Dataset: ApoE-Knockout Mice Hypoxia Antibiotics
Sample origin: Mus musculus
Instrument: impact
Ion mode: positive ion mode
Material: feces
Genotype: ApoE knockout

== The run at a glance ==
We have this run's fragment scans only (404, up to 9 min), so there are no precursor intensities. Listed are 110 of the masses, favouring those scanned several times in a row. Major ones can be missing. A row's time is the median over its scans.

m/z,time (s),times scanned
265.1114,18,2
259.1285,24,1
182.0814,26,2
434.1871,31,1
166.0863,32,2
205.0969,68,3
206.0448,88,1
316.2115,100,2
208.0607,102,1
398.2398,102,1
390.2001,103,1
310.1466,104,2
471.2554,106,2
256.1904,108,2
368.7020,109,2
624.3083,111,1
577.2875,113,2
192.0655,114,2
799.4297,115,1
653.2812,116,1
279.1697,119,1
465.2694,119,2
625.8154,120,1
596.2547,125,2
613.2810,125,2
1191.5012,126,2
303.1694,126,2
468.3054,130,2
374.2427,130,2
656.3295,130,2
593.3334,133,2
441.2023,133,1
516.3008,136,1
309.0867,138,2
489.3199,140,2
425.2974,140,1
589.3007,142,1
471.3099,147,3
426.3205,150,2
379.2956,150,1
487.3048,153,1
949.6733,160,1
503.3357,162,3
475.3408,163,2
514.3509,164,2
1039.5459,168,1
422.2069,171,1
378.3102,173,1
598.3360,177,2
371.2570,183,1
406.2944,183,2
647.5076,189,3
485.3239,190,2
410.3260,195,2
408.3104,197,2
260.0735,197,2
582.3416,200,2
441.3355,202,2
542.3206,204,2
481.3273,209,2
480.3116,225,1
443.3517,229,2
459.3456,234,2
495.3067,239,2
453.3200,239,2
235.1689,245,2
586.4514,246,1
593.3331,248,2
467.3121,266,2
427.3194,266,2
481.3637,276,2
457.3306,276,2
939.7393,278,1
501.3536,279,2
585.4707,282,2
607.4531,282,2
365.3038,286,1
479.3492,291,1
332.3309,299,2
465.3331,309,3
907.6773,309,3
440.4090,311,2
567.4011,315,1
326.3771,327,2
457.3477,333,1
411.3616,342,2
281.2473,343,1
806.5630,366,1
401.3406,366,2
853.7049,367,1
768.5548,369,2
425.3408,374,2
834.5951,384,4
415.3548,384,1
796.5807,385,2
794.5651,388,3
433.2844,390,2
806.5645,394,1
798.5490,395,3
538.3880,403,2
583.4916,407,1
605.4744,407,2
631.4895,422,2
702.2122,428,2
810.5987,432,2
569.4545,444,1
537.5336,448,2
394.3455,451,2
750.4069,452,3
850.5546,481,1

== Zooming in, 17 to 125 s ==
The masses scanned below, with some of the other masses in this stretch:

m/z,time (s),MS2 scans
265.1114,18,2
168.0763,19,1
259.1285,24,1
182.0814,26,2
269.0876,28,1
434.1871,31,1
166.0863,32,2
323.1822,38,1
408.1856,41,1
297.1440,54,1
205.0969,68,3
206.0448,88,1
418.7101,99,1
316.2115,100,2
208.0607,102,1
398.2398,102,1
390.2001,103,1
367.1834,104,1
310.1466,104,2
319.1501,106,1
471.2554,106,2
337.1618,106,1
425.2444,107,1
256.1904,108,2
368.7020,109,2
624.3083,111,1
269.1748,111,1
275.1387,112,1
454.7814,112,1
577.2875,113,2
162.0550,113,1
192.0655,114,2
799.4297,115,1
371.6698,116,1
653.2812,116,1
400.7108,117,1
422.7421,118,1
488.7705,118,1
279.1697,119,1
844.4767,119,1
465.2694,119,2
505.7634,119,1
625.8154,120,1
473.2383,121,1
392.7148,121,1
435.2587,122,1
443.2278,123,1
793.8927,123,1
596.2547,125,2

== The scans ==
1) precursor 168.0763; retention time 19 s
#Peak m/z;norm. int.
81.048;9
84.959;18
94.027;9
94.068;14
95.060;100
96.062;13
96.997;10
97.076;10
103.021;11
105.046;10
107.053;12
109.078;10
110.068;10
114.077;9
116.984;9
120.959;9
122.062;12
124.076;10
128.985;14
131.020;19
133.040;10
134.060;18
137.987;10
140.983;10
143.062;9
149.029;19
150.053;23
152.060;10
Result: [M+H]+ of C7H9N3O2; best candidate, uncertain: Spinacine, O=C(O)C1Cc2[nH]cnc2CN1. Some main peaks are unassigned, so the spectrum may be mixed.

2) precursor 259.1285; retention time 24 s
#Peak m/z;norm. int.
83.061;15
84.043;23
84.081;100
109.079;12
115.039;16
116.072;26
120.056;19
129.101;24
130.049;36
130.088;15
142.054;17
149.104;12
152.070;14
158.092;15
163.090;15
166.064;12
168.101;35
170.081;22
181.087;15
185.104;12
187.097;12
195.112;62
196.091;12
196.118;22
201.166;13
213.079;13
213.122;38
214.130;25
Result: Ion C11H19N2O5+, likely [M+H]+ of C11H18N2O5; structure open.
Ranked candidates for C11H18N2O5 [M+H]+:
  Pyrosaccharopine, NC(CCCCN1C(=O)CCC1C(=O)O)C(=O)O: 0.21
  gamma-L-Glutamyl-L-pipecolic acid, NC(CCC(=O)N1CCCCC1C(=O)O)C(=O)O: 0.03
  O=C(O)CCC(NC1CCCCNC1=O)C(=O)O (in silico): 0.03
  something else: 0.73
Annotated peaks:
  m/z 213.122 C10H17N2O3+ loss of CH2O2
  m/z 195.112 C10H15N2O2+ loss of CH2O2 + H2O
  m/z 187.097 C9H15O4+ loss of C2H4N2O
  m/z 181.087 C10H13O3+ loss of CH6N2O2
  m/z 170.081 C8H12NO3+ loss of C3H7NO2
  m/z 168.101 C9H14NO2+ loss of C2H5NO3
  m/z 152.070 C8H10NO2+
  m/z 130.049 C5H8NO3+
  m/z 120.056 C8H8O+•
  m/z 115.039 C5H7O3+
  m/z 84.081 C5H10N+
  m/z 84.043 C4H6NO+
  m/z 83.061 C4H7N2+

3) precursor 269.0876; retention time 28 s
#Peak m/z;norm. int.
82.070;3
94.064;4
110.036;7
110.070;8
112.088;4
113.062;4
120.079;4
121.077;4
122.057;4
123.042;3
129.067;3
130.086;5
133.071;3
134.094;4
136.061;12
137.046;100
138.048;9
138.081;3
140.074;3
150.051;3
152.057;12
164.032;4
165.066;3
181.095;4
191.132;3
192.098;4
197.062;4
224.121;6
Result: [M+H]+ of C10H12N4O5; best candidate, uncertain: Allopurinol riboside, OCC1OC(n2ncc3c(O)ncnc32)C(O)C1O.
Ranked candidates for C10H12N4O5 [M+H]+:
  Allopurinol riboside, OCC1OC(n2ncc3c(O)ncnc32)C(O)C1O: 0.66
  Inosine, O=c1nc[nH]c2c1ncn2C1OC(CO)C(O)C1O: 0.28
  something else: 0.06
Annotated peaks:
  m/z 152.057 C7H8N2O2+•
  m/z 137.046 C5H5N4O+
  m/z 136.061 C4H10NO4+
  m/z 121.077 C7H9N2+

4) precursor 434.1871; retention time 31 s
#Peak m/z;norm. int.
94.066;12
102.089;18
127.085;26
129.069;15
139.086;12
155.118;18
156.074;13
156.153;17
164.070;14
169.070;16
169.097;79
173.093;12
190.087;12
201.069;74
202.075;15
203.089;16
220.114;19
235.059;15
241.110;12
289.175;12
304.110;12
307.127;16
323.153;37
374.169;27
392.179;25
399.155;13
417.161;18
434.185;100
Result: Losses from the precursor: NH3 to 417.161, C2H2O to 392.179, C2H4O2 to 374.169. Fragments with one fitting formula: 155.118 C8H15N2O+, 94.066 C6H8N+.

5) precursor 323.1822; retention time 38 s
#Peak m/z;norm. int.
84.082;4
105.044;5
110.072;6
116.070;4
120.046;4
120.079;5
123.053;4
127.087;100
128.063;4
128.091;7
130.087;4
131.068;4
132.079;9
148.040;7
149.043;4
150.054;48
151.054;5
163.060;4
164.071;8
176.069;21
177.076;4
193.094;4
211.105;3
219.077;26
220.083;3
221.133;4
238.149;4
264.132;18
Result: Best ion formula, uncertain: C14H23N6O3+.
Annotated peaks:
  m/z 264.132 C11H16N6O2+•
  m/z 219.077 C11H11N2O3+
  m/z 164.071 C9H10NO2+
  m/z 150.054 C8H8NO2+
  m/z 148.040 C8H6NO2+
  m/z 130.087 C6H12NO2+
  m/z 127.087 C6H11N2O+
  m/z 116.070 C5H10NO2+
  m/z 110.072 C5H8N3+
  m/z 105.044 C6H5N2+

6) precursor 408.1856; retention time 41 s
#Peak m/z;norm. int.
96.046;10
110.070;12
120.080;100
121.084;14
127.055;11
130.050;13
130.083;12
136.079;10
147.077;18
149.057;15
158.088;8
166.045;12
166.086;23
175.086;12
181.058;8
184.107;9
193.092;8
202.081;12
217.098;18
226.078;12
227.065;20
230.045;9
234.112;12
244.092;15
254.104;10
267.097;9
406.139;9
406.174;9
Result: Ion C16H27N5NaO6+, likely [M+Na]+ of C16H27N5O6; structure open. This ion alone may not settle the call.
Annotated peaks:
  m/z 202.081 C5H13N3NaO4+
  m/z 193.092 C5H13N4O4+
  m/z 184.107 C8H14N3O2+
  m/z 175.086 C10H11N2O+
  m/z 166.086 C9H12NO2+
  m/z 166.045 C3H8N3O5+
  m/z 149.057 C7H10NaO2+
  m/z 130.050 C5H8NO3+
  m/z 127.055 C10H7+

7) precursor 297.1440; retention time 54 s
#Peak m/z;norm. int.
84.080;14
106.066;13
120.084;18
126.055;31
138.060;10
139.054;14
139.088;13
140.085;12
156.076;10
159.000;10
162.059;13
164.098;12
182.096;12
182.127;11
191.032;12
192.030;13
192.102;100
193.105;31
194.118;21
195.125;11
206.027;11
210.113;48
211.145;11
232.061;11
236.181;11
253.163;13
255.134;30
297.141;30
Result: Best ion formula, uncertain: C14H21N2O5+. This ion alone may not settle the call.
Annotated peaks:
  m/z 297.141 C14H21N2O5+ precursor
  m/z 255.134 C12H19N2O4+ loss of C2H2O
  m/z 211.145 C11H19N2O2+ loss of C3H2O3
  m/z 210.113 C11H16NO3+ loss of C3H5NO2
  m/z 195.125 C11H17NO2+•
  m/z 194.118 C11H16NO2+
  m/z 192.102 C11H14NO2+
  m/z 182.096 C13H12N+
  m/z 139.054 C11H7+
  m/z 126.055 C6H8NO2+
  m/z 84.080 C5H10N+

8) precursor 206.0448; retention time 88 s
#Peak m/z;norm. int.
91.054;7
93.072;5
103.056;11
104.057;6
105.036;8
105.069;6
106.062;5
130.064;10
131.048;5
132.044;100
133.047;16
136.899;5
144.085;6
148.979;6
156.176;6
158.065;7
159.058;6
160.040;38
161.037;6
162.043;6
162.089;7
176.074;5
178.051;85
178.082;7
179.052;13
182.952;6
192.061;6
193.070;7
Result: Ion C10H8NO4+, likely [M+H]+ of C10H7NO4; structure open. This scan alone may not settle the call.
Ranked candidates for C10H7NO4 [M+H]+:
  xanthurenic acid, O=C(O)c1cc(O)c2cccc(O)c2n1: 0.21
  3-hydroxykynurenic acid, O=C(O)c1[nH]c2ccccc2c(=O)c1O: 0.03
  something else: 0.76
Annotated peaks:
  m/z 178.051 C9H8NO3+ loss of CO
  m/z 160.040 C9H6NO2+ loss of CH2O2
  m/z 132.044 C8H6NO+ loss of C2H2O3
  m/z 131.048 C9H7O+ loss of CHNO3
  m/z 91.054 C7H7+

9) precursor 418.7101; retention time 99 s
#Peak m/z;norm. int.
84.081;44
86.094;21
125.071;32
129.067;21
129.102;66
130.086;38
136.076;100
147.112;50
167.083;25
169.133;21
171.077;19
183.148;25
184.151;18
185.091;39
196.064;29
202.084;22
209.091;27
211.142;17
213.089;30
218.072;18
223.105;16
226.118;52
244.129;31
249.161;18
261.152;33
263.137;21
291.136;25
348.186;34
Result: Fragments with one fitting formula: 147.112 C6H15N2O2+, 84.081 C5H10N+.

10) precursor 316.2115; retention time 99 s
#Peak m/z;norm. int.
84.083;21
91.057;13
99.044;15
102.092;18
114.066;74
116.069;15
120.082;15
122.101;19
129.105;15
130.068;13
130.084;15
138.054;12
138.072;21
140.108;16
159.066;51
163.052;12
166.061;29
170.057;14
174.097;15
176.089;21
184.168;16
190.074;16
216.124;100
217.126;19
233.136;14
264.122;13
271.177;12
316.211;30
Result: Ion C16H30NO5+, likely [M+H]+ of C16H29NO5; structure open. Some main peaks are unassigned, so the spectrum may be mixed.

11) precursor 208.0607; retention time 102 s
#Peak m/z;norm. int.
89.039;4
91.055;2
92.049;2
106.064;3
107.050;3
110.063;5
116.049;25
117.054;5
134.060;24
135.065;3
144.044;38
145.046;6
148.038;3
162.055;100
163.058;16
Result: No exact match. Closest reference: 2-oxo-1,2,3,4-tetrahydroquinoline-4-carboxylic acid, O=C1CC(C(=O)O)c2ccccc2N1 ([M+H]+ 192.0655), shifted by +15.9949 (+O). That gives C10H9NO4 ([M+H]+). The scaffold is a hypothesis.
Annotated peaks:
  m/z 162.055 C9H8NO2+ loss of CH2O2
  m/z 148.038 C8H6NO2+ loss of C2H4O2
  m/z 144.044 C9H6NO+ loss of CH2O2 + H2O
  m/z 134.060 C8H8NO+ loss of C2H2O3
  m/z 107.050 C7H7O+
  m/z 91.055 C7H7+

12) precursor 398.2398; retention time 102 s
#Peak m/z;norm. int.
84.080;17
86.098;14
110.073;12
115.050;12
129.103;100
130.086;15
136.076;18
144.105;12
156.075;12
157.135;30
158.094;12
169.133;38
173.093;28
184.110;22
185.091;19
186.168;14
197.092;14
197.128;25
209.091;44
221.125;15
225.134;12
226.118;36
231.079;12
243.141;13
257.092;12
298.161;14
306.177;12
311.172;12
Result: Fragments with one fitting formula: 84.080 C5H10N+.

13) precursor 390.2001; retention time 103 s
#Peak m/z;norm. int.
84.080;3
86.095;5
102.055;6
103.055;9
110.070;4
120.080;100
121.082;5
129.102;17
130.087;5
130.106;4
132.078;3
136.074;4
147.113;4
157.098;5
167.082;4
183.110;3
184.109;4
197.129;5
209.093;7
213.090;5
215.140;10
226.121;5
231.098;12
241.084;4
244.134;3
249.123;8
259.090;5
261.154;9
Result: Fragments with one fitting formula: 103.055 C8H7+, 102.055 C4H8NO2+.

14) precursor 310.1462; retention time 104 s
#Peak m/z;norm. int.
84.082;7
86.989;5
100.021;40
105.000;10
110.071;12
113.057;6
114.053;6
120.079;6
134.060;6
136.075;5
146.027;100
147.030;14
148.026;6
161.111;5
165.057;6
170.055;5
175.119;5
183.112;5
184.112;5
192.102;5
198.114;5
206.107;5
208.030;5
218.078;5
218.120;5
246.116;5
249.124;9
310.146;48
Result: Best ion formula, uncertain: C16H24NO3S+. This scan alone may not settle the call.
Ranked candidates for C16H23NO3S [M+H]+:
  CCC(C)(C)c1ccc(OCC2NC(C(=O)O)CS2)cc1: 0.11
  something else: 0.89
Annotated peaks:
  m/z 310.146 C16H24NO3S+ precursor
  m/z 246.116 C11H20NO3S+ loss of C5H4
  m/z 218.120 C10H20NO2S+ loss of C6H4O
  m/z 198.114 C10H16NO3+
  m/z 192.102 C11H14NO2+
  m/z 184.112 C13H14N+
  m/z 146.027 C5H8NO2S+
  m/z 136.075 C8H10NO+
  m/z 134.060 C8H8NO+
  m/z 105.000 C3H5O2S+
  m/z 100.021 C4H6NS+
  m/z 86.989 C3H3OS+
  m/z 84.082 C5H10N+

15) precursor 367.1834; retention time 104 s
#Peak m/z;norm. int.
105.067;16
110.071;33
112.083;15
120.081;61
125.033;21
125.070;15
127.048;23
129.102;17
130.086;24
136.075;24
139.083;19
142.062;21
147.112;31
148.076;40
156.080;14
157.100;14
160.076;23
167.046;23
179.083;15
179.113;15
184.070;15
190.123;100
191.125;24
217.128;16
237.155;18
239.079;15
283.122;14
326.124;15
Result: Fragments with one fitting formula: 156.080 C11H10N+, 147.112 C6H15N2O2+, 120.081 C8H10N+.

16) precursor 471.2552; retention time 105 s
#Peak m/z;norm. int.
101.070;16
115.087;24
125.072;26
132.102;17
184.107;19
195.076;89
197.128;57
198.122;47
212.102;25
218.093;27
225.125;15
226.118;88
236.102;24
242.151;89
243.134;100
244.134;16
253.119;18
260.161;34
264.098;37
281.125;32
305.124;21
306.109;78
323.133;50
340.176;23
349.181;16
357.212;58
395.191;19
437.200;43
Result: Ion C20H35N6O7+, likely [M+H]+ of C20H34N6O7; structure open.
Ranked candidates for C20H34N6O7 [M+H]+:
  CC(C)CC(NC(=O)C(CCC(N)=O)NC(=O)C1CCCN1C(=O)C(N)CC(N)=O)C(=O)O (in silico): 0.12
  CCC(C)C(NC(=O)C(CCC(N)=O)NC(=O)C1CCCN1C(=O)C(N)CC(N)=O)C(=O)O (in silico): 0.07
  something else: 0.81
Annotated peaks:
  m/z 395.191 C18H27N4O6+ loss of C2H8N2O
  m/z 349.181 C12H25N6O6+
  m/z 306.109 C16H18O6+•
  m/z 305.124 C16H19NO5+•
  m/z 281.125 C12H17N4O4+
  m/z 264.098 C12H14N3O4+
  m/z 260.161 C11H22N3O4+
  m/z 242.151 C11H20N3O3+
  m/z 226.118 C10H16N3O3+
  m/z 225.125 C11H17N2O3+
  m/z 218.093 C11H12N3O2+
  m/z 197.128 C10H17N2O2+
  m/z 195.076 C9H11N2O3+
  m/z 184.107 C8H14N3O2+
  m/z 132.102 C6H14NO2+
  m/z 125.072 C6H9N2O+
  m/z 115.087 C5H11N2O+

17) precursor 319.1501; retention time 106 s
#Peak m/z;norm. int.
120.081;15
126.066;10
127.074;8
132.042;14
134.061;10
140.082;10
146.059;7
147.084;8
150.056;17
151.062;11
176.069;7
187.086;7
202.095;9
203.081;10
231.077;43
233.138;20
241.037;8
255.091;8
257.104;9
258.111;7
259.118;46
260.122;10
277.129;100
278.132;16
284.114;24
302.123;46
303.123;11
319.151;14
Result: Best ion formula, uncertain: C14H19N6O3+. This scan alone may not settle the call.
Annotated peaks:
  m/z 319.151 C14H19N6O3+ precursor
  m/z 302.123 C14H16N5O3+ loss of NH3
  m/z 284.114 C14H14N5O2+ loss of H2O + NH3
  m/z 277.129 C13H17N4O3+ loss of CH2N2
  m/z 259.118 C13H15N4O2+ loss of CH4N2O
  m/z 257.104 C13H13N4O2+ loss of CH6N2O
  m/z 233.138 C12H17N4O+ loss of C2H2N2O2
  m/z 231.077 C12H11N2O3+ loss of C2H8N4
  m/z 203.081 C11H11N2O2+
  m/z 187.086 C11H11N2O+
  m/z 151.062 C6H7N4O+
  m/z 140.082 C6H10N3O+
  m/z 134.061 C8H8NO+
  m/z 132.042 C6H4N4+•
  m/z 127.074 C7H11O2+
  m/z 126.066 C5H8N3O+
  m/z 120.081 C8H10N+

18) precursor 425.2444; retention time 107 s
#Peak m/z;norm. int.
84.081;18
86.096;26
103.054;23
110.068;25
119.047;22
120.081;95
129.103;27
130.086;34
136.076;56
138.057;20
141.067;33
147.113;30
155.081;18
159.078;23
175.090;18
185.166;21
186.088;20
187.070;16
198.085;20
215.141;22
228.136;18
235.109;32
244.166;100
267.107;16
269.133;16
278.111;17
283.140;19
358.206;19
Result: Fragments with one fitting formula: 120.081 C8H10N+, 103.054 C8H7+, 86.096 C5H12N+, 84.081 C5H10N+.

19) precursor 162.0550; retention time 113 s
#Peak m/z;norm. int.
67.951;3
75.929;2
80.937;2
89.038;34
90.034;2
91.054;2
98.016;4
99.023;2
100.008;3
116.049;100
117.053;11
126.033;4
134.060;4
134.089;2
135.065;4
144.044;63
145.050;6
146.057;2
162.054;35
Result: Ion C9H8NO2+, likely [M+H]+ of C9H7NO2; structure open. Class: Quinolines and derivatives.
Ranked candidates for C9H7NO2 [M+H]+:
  2,8-Quinolinediol, O=c1ccc2cccc(O)c2[nH]1: 0.13
  quinoline-2,6-diol, Oc1ccc2nc(O)ccc2c1: 0.04
  Quinoline-4,8-diol, Oc1ccnc2c(O)cccc12: 0.04
  something else: 0.79
Annotated peaks:
  m/z 162.054 C9H8NO2+ precursor
  m/z 144.044 C9H6NO+ loss of H2O
  m/z 116.049 C8H6N+ loss of CH2O2
  m/z 89.038 C7H5+ loss of C2H3NO2

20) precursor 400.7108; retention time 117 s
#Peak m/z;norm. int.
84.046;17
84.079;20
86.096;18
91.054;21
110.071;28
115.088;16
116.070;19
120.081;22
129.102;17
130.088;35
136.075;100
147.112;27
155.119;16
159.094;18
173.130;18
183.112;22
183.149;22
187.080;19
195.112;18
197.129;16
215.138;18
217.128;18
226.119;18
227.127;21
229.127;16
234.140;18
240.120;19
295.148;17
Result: Fragments with one fitting formula: 155.119 C8H15N2O+, 120.081 C8H10N+, 116.070 C5H10NO2+, 86.096 C5H12N+.

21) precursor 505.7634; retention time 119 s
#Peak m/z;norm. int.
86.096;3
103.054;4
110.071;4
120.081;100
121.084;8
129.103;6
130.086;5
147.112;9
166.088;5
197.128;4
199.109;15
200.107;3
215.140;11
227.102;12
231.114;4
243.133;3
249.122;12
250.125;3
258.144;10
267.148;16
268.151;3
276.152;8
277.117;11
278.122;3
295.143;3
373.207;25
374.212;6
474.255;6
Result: Fragments with one fitting formula: 147.112 C6H15N2O2+, 120.081 C8H10N+.

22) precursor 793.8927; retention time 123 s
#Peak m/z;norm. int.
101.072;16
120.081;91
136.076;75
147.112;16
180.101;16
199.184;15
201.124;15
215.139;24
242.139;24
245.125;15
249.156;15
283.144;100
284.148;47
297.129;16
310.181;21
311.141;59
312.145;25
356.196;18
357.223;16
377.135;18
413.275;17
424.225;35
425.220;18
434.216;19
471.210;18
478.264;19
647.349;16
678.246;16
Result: Fragments with one fitting formula: 147.112 C6H15N2O2+, 120.081 C8H10N+.

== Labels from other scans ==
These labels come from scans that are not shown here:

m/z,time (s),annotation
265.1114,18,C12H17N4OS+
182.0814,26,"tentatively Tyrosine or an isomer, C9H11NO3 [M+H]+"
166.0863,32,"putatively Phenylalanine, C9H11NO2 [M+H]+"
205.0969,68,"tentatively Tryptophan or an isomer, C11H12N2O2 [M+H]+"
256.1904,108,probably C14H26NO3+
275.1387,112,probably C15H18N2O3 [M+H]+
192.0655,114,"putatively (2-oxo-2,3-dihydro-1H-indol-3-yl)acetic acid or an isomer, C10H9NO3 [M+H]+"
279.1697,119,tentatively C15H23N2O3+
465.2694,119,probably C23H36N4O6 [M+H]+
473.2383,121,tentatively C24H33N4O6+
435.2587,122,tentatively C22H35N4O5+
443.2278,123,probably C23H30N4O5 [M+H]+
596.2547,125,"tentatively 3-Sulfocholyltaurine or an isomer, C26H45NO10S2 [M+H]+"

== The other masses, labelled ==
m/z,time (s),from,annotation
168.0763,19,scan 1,"tentatively Spinacine, C7H9N3O2 [M+H]+ (the spectrum may be mixed)"
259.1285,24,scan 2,probably C11H18N2O5 [M+H]+
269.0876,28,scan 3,"tentatively Allopurinol riboside, C10H12N4O5 [M+H]+"
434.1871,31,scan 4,unlabelled
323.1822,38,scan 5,tentatively C14H23N6O3+
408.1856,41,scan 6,probably C16H27N5O6 [M+Na]+
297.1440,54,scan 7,tentatively C14H21N2O5+
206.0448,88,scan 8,probably C10H7NO4 [M+H]+
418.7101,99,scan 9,unlabelled
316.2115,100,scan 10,probably C16H29NO5 [M+H]+ (the spectrum may be mixed)
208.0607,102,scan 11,probably C10H9NO4 [M+H]+
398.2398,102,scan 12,unlabelled
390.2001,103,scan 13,unlabelled
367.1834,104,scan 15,unlabelled
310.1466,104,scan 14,tentatively C16H24NO3S+
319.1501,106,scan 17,tentatively C14H19N6O3+
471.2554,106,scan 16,probably C20H34N6O7 [M+H]+
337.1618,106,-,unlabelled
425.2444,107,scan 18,unlabelled
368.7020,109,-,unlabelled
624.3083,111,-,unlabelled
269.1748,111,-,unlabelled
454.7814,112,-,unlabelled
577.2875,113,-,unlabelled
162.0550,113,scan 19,probably C9H7NO2 [M+H]+
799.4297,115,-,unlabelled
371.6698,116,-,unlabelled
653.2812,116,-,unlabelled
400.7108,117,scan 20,unlabelled
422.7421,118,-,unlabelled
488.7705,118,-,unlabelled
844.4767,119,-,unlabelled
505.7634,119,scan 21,unlabelled
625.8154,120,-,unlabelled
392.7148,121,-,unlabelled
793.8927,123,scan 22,unlabelled